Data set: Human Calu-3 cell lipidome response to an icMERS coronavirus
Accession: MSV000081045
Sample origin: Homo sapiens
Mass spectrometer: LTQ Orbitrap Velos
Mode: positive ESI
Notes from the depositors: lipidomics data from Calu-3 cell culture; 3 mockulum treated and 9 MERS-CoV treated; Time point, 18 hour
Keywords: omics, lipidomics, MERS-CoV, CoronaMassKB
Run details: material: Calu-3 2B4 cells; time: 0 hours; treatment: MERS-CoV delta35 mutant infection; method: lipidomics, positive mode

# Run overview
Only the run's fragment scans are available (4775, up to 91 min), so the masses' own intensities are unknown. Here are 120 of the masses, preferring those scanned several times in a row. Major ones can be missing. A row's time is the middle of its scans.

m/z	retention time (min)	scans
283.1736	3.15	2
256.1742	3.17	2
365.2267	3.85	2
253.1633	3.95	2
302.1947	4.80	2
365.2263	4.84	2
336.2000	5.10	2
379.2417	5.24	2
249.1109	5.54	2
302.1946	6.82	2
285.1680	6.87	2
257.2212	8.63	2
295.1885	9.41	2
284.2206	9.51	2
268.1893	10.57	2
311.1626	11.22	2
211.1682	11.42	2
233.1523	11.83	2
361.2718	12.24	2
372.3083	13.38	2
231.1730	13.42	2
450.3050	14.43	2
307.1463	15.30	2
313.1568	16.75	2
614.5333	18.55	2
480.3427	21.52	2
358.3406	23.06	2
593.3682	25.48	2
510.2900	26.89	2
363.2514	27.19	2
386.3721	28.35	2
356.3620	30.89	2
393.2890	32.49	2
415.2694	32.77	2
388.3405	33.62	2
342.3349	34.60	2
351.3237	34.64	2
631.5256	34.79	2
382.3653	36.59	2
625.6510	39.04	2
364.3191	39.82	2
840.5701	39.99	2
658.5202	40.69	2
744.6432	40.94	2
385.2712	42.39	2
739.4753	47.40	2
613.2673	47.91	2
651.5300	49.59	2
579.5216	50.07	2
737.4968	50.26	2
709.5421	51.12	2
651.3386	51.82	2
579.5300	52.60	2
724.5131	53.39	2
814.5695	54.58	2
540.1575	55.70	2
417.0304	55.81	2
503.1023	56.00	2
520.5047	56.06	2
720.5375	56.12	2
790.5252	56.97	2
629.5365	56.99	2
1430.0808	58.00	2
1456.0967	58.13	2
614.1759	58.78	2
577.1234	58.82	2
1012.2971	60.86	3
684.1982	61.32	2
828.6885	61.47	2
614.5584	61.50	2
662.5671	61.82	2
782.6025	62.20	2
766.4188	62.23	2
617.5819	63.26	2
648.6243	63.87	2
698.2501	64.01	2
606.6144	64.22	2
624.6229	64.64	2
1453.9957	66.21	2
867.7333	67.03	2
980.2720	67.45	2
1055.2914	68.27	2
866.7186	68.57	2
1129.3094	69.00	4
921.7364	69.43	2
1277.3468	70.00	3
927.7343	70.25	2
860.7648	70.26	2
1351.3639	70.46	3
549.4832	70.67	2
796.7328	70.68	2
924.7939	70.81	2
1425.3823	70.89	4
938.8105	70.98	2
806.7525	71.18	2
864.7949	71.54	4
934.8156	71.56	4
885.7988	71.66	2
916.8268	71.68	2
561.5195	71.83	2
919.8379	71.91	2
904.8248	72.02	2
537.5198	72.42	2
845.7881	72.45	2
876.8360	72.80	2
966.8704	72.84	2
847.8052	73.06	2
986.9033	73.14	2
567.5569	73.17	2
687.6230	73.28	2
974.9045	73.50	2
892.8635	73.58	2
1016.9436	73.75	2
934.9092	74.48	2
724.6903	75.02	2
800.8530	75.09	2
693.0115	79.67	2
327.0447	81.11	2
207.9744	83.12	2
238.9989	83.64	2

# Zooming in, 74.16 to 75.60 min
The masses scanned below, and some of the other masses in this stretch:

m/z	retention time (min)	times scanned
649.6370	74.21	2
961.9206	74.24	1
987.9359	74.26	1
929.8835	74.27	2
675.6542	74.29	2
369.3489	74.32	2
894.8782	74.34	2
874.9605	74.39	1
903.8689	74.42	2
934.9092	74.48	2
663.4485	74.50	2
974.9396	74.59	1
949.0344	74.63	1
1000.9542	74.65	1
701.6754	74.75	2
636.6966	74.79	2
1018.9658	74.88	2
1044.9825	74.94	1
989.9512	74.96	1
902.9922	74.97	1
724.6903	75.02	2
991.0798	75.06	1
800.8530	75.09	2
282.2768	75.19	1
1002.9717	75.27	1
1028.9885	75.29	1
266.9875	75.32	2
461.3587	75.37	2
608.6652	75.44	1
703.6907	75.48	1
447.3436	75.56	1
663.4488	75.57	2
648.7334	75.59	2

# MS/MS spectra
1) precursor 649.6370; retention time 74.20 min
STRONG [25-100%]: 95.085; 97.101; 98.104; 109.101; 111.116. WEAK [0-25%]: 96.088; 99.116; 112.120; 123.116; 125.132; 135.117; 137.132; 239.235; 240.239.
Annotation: Fragments with one fitting formula: 137.132 C10H17+, 135.117 C10H15+, 125.132 C9H17+, 123.116 C9H15+, 111.116 C8H15+, 109.101 C8H13+, 99.116 C7H15+, 97.101 C7H13+, 95.085 C7H11+. Ranked ion formulas (unconfirmed): C45H81N2+ 0.31.

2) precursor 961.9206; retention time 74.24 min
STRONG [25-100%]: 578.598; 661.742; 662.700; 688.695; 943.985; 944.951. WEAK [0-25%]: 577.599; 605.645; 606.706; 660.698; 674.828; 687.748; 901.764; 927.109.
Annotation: Ion formula probably C61H121N2O5+. Another ion of the same compound would help confirm this. Estimated probability 0.50.
Peak assignments: 577.599 C38H77N2O+ | 660.698 C45H90NO+ | 687.748 C47H95N2+ | 688.695 C46H90NO2+

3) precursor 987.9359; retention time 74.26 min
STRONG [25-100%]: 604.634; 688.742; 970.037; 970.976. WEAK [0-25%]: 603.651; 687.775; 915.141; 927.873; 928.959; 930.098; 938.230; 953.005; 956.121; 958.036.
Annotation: Ion formula probably C63H123N2O5+. Another ion of the same compound would help confirm this.

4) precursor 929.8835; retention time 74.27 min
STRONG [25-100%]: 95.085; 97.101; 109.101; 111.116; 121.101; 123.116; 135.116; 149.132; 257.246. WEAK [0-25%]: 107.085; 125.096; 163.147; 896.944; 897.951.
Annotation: C61H117O5+; most likely C61H116O5 as [M+H]+. No structure assigned. Estimated probability 0.78.
Peak assignments: 95.085 C7H11+ | 97.101 C7H13+ | 107.085 C8H11+ | 109.101 C8H13+ | 111.116 C8H15+ | 121.101 C9H13+ | 123.116 C9H15+ | 125.096 C8H13O+ | 135.116 C10H15+ | 149.132 C11H17+ | 163.147 C12H19+ | 257.246 C16H33O2+

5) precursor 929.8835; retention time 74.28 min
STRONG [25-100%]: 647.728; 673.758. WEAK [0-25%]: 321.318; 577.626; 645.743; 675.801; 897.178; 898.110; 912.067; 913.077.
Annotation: Ion formula probably C61H117O5+.
Peak assignments: 577.626 C40H81O+ | 673.758 C48H97+

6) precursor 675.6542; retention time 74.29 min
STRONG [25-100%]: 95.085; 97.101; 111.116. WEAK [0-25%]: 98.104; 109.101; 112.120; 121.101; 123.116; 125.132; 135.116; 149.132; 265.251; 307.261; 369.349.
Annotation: Fragments with one fitting formula: 149.132 C11H17+, 135.116 C10H15+, 125.132 C9H17+, 123.116 C9H15+, 121.101 C9H13+, 111.116 C8H15+, 109.101 C8H13+, 97.101 C7H13+, 95.085 C7H11+.

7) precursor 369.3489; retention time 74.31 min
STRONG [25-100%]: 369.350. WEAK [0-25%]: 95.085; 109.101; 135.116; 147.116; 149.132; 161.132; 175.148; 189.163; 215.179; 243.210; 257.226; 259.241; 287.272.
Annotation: Composition C27H45+; not identified further. Estimated probability 1.00. Class: Steroids and steroid derivatives.
Peak assignments: 95.085 C7H11+ | 109.101 C8H13+ | 135.116 C10H15+ | 147.116 C11H15+ | 149.132 C11H17+ | 161.132 C12H17+ | 175.148 C13H19+ | 189.163 C14H21+ | 215.179 C16H23+ | 243.210 C18H27+ | 257.226 C19H29+ | 259.241 C19H31+ | 287.272 C21H35+ (C6H10 lost) | 369.350 precursor

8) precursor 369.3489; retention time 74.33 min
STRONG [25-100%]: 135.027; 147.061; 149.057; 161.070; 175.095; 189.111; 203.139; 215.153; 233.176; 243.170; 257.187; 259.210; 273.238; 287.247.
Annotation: Composition C27H45+; not identified further. A better scan would help confirm this. Much of the strong signal is not assigned to this ion.

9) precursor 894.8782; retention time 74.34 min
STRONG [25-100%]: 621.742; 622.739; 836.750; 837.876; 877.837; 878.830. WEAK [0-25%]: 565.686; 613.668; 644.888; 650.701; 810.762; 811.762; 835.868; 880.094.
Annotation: Ion formula probably C57H116NO5+. A better scan would help confirm this.

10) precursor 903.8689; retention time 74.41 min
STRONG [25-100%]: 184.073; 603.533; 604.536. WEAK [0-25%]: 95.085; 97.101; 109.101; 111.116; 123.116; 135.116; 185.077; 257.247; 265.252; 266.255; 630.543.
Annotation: Fragments with one fitting formula: 135.116 C10H15+, 123.116 C9H15+, 111.116 C8H15+, 109.101 C8H13+, 97.101 C7H13+, 95.085 C7H11+.

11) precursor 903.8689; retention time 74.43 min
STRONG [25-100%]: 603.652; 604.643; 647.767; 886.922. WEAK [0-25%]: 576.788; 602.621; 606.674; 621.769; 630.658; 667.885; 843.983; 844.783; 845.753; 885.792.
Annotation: Ion formula probably C59H115O5+. Another ion of the same compound would help confirm this. Much of the strong signal is not assigned to this ion.

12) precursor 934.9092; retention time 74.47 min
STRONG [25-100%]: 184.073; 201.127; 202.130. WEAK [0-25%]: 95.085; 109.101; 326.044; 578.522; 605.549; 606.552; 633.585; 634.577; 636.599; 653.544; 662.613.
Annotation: Fragments with one fitting formula: 109.101 C8H13+, 95.085 C7H11+.

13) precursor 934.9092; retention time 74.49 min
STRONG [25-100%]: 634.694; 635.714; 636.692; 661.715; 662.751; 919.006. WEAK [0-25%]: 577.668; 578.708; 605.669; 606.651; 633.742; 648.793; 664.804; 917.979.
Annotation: Ion formula probably C60H120NO5+. A better scan would help confirm this.

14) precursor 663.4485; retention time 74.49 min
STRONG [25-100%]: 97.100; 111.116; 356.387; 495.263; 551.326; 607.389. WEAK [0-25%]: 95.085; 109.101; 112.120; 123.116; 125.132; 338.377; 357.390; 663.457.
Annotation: [M+H]+ of C42H63O4P; best candidate, uncertain: Tris(2,4-di-tert-butylphenyl)phosphate, CC(C)(C)c1ccc(OP(=O)(Oc2ccc(C(C)(C)C)cc2C(C)(C)C)Oc2ccc(C(C)(C)C)cc2C(C)(C)C)c(C(C)(C)C)c1. Estimated probability 0.62.
Ranked candidates for C42H63O4P [M+H]+: Tris(2,4-di-tert-butylphenyl)phosphate, CC(C)(C)c1ccc(OP(=O)(Oc2ccc(C(C)(C)C)cc2C(C)(C)C)Oc2ccc(C(C)(C)C)cc2C(C)(C)C)c(C(C)(C)C)c1, p=0.62 | none of these, p=0.38
Peak assignments: 95.085 C7H11+ | 97.100 C7H13+ | 109.101 C8H13+ | 111.116 C8H15+ | 123.116 C9H15+ | 125.132 C9H17+ | 495.263 C30H40O4P+ | 551.326 C34H48O4P+ | 607.389 C38H56O4P+ (C4H8 lost) | 663.457 precursor

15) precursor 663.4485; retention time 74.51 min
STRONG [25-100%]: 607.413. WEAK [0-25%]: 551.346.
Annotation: Composition C42H64O4P+; not identified further. A better scan would help confirm this. Much of the strong signal is not assigned to this ion.

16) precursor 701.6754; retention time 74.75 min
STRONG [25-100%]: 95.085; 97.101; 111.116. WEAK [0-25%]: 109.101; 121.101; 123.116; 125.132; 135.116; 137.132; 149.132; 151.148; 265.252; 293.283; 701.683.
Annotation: Ranked ion formulas (unconfirmed): C47H89O3+ 0.88. The first would be C47H88O3 as [M+H]+. Under C47H89O3+: peaks explained: 293.283 C20H37O+, 265.252 C18H33O+, 151.148 C11H19+, 149.132 C11H17+, 137.132 C10H17+, 135.116 C10H15+, 125.132 C9H17+, 123.116 C9H15+, 121.101 C9H13+, 111.116 C8H15+, 109.101 C8H13+, 97.101 C7H13+, 95.085 C7H11+.

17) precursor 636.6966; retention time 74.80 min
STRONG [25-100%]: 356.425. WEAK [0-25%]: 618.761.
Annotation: Ion formula probably C43H90NO+. A better scan would help confirm this.

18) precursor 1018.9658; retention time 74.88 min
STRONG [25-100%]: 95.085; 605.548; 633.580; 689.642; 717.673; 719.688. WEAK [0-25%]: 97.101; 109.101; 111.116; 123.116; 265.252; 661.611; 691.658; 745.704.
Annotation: Lipid: TG 62:1 (C65H124O6, [M+NH4]+). Only the total of carbons and double bonds is known.
Peak assignments: 95.085 C7H11+ | 97.101 C7H13+ | 109.101 C8H13+ | 111.116 C8H15+ | 123.116 C9H15+ | 265.252 C18H33O+ | 605.548 C39H73O4+ | 633.580 C41H77O4+ | 661.611 C43H81O4+ | 689.642 C45H85O4+ | 691.658 C45H87O4+ | 717.673 C47H89O4+ | 719.688 C47H91O4+ | 745.704 C49H93O4+

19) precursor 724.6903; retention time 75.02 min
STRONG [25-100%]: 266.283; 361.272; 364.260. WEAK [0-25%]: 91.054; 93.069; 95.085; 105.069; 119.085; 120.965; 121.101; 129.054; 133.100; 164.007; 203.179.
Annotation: Ion formula probably C49H90NO2+. A better scan would help confirm this.

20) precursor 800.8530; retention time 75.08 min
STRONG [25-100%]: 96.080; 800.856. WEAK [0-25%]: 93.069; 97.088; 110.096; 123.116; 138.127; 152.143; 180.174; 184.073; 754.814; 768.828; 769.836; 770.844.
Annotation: Precursor loses CH2O to 770.844, CH4O to 768.828, C2H6O to 754.814. Fragments with one fitting formula: 152.143 C10H18N+, 138.127 C9H16N+, 123.116 C9H15+, 110.096 C7H12N+, 96.080 C6H10N+, 93.069 C7H9+.

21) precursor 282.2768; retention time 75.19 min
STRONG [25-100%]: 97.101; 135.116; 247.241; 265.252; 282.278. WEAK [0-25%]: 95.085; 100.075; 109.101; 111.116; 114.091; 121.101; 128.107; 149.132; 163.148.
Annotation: FA 18:1 amide, C18H35NO, [M+H]+ (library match). Double-bond position and branching are not determined. (fatty acid amide).
Peak assignments: 95.085 C7H11+ | 97.101 C7H13+ | 100.075 C5H10NO+ | 109.101 C8H13+ | 111.116 C8H15+ | 114.091 C6H12NO+ | 121.101 C9H13+ | 128.107 C7H14NO+ | 135.116 C10H15+ | 149.132 C11H17+ | 247.241 C18H31+ (H2O + NH3 lost) | 265.252 C18H33O+ (NH3 lost) | 282.278 precursor

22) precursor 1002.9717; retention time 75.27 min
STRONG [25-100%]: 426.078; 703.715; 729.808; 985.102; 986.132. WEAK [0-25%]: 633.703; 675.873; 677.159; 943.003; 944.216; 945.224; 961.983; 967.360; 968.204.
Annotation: Ion formula probably C65H128NO5+. A better scan would help confirm this.

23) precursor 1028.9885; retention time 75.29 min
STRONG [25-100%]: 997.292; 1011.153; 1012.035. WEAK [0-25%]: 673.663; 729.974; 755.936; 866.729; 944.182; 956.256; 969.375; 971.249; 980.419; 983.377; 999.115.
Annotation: Ion formula probably C67H130NO5+. A better scan would help confirm this. Much of the strong signal is not assigned to this ion.

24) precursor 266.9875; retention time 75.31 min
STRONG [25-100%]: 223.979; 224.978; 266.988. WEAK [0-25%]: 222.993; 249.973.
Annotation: Likely inorganic or metal-containing ion. Estimated probability 0.80.

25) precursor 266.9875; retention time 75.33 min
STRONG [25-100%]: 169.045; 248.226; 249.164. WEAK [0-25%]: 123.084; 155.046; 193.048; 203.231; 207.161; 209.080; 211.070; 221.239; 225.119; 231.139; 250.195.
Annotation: Likely inorganic or metal-containing ion. A better scan would help confirm this. Estimated probability 0.78.

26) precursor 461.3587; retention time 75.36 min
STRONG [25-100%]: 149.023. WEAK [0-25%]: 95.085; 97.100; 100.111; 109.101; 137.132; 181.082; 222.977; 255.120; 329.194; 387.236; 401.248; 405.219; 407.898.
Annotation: C29H49O4+; most likely C29H48O4 as [M+H]+. No structure assigned. Estimated probability 0.75. Class: Benzene and substituted derivatives.
Ranked candidates for C29H48O4 [M+H]+: 1-O-decyl 2-O-undecyl benzene-1,2-dicarboxylate, CCCCCCCCCCCOC(=O)c1ccccc1C(=O)OCCCCCCCCCC, p=0.13 | 2-henicosoxycarbonylbenzoic acid, CCCCCCCCCCCCCCCCCCCCCOC(=O)c1ccccc1C(=O)O, p=0.07 | none of these, p=0.80
Peak assignments: 95.085 C7H11+ | 97.100 C7H13+ | 109.101 C8H13+ | 137.132 C10H17+ | 149.023 C8H5O3+

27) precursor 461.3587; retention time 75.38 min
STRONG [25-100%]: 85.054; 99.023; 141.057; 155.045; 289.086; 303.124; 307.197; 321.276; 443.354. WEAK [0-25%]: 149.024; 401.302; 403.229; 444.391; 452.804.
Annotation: Ion formula probably C29H49O4+. A better scan would help confirm this. Much of the strong signal is not assigned to this ion.

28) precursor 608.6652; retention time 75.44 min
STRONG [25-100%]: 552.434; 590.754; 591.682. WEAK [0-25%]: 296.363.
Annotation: Likely inorganic or metal-containing ion. Estimated probability 0.80.

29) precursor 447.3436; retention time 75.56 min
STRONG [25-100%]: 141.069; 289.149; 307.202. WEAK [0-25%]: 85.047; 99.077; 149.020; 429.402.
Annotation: Ion formula probably C28H47O4+. A better scan would help confirm this. Much of the strong signal is not assigned to this ion.

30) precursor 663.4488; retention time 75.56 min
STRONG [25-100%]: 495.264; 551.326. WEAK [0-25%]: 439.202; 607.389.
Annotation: [M+H]+ of C42H63O4P; best candidate, uncertain: Tris(2,4-di-tert-butylphenyl)phosphate, CC(C)(C)c1ccc(OP(=O)(Oc2ccc(C(C)(C)C)cc2C(C)(C)C)Oc2ccc(C(C)(C)C)cc2C(C)(C)C)c(C(C)(C)C)c1. Estimated probability 0.54. Class: Organic phosphoric acids and derivatives.
Ranked candidates for C42H63O4P [M+H]+: Tris(2,4-di-tert-butylphenyl)phosphate, CC(C)(C)c1ccc(OP(=O)(Oc2ccc(C(C)(C)C)cc2C(C)(C)C)Oc2ccc(C(C)(C)C)cc2C(C)(C)C)c(C(C)(C)C)c1, p=0.54 | tris(3,5-ditert-butylphenyl) phosphate, CC(C)(C)c1cc(OP(=O)(Oc2cc(C(C)(C)C)cc(C(C)(C)C)c2)Oc2cc(C(C)(C)C)cc(C(C)(C)C)c2)cc(C(C)(C)C)c1, p=0.04 | none of these, p=0.42
Peak assignments: 439.202 C26H32O4P+ | 495.264 C30H40O4P+ | 551.326 C34H48O4P+ | 607.389 C38H56O4P+ (C4H8 lost)

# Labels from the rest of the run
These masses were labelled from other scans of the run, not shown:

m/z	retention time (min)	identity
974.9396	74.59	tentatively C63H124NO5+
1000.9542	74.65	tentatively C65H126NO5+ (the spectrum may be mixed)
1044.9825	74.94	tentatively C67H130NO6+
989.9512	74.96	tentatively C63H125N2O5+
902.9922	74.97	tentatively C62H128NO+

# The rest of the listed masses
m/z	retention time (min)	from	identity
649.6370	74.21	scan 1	unassigned
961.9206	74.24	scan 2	tentatively C61H121N2O5+
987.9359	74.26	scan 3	tentatively C63H123N2O5+
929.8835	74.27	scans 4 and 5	probably C61H116O5 [M+H]+
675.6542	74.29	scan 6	unassigned
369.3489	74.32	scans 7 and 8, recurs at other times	C27H45+ (perhaps background, or a peak's tail)
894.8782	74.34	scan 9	tentatively C57H116NO5+
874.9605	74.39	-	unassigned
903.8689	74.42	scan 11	tentatively C59H115O5+ (the spectrum may be mixed)
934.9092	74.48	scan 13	tentatively C60H120NO5+
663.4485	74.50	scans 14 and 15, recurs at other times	tentatively Tris(2,4-di-tert-butylphenyl)phosphate, C42H63O4P [M+H]+, usually a lab contaminant (perhaps background, or a peak's tail)
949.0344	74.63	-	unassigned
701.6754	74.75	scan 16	unassigned
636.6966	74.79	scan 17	tentatively C43H90NO+
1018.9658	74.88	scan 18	TG 62:1, C65H124O6 [M+NH4]+
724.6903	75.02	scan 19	tentatively C49H90NO2+
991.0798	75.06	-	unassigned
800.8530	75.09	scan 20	unassigned
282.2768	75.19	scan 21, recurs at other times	putatively FA 18:1 amide, C18H35NO [M+H]+, usually a lab contaminant (perhaps background, or a peak's tail)
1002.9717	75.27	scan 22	tentatively C65H128NO5+
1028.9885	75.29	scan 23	tentatively C67H130NO5+ (the spectrum may be mixed)
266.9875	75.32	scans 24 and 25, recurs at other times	probably an inorganic or metal-containing ion (perhaps background, or a peak's tail)
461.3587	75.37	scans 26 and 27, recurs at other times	probably C29H48O4 [M+H]+ (perhaps background, or a peak's tail)
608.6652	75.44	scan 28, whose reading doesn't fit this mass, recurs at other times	unassigned (perhaps background, or a peak's tail)
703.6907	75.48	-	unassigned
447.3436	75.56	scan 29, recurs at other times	tentatively C28H47O4+ (the spectrum may be mixed) (perhaps background, or a peak's tail)
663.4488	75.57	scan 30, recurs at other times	tentatively Tris(2,4-di-tert-butylphenyl)phosphate, C42H63O4P [M+H]+, usually a lab contaminant (perhaps background, or a peak's tail)
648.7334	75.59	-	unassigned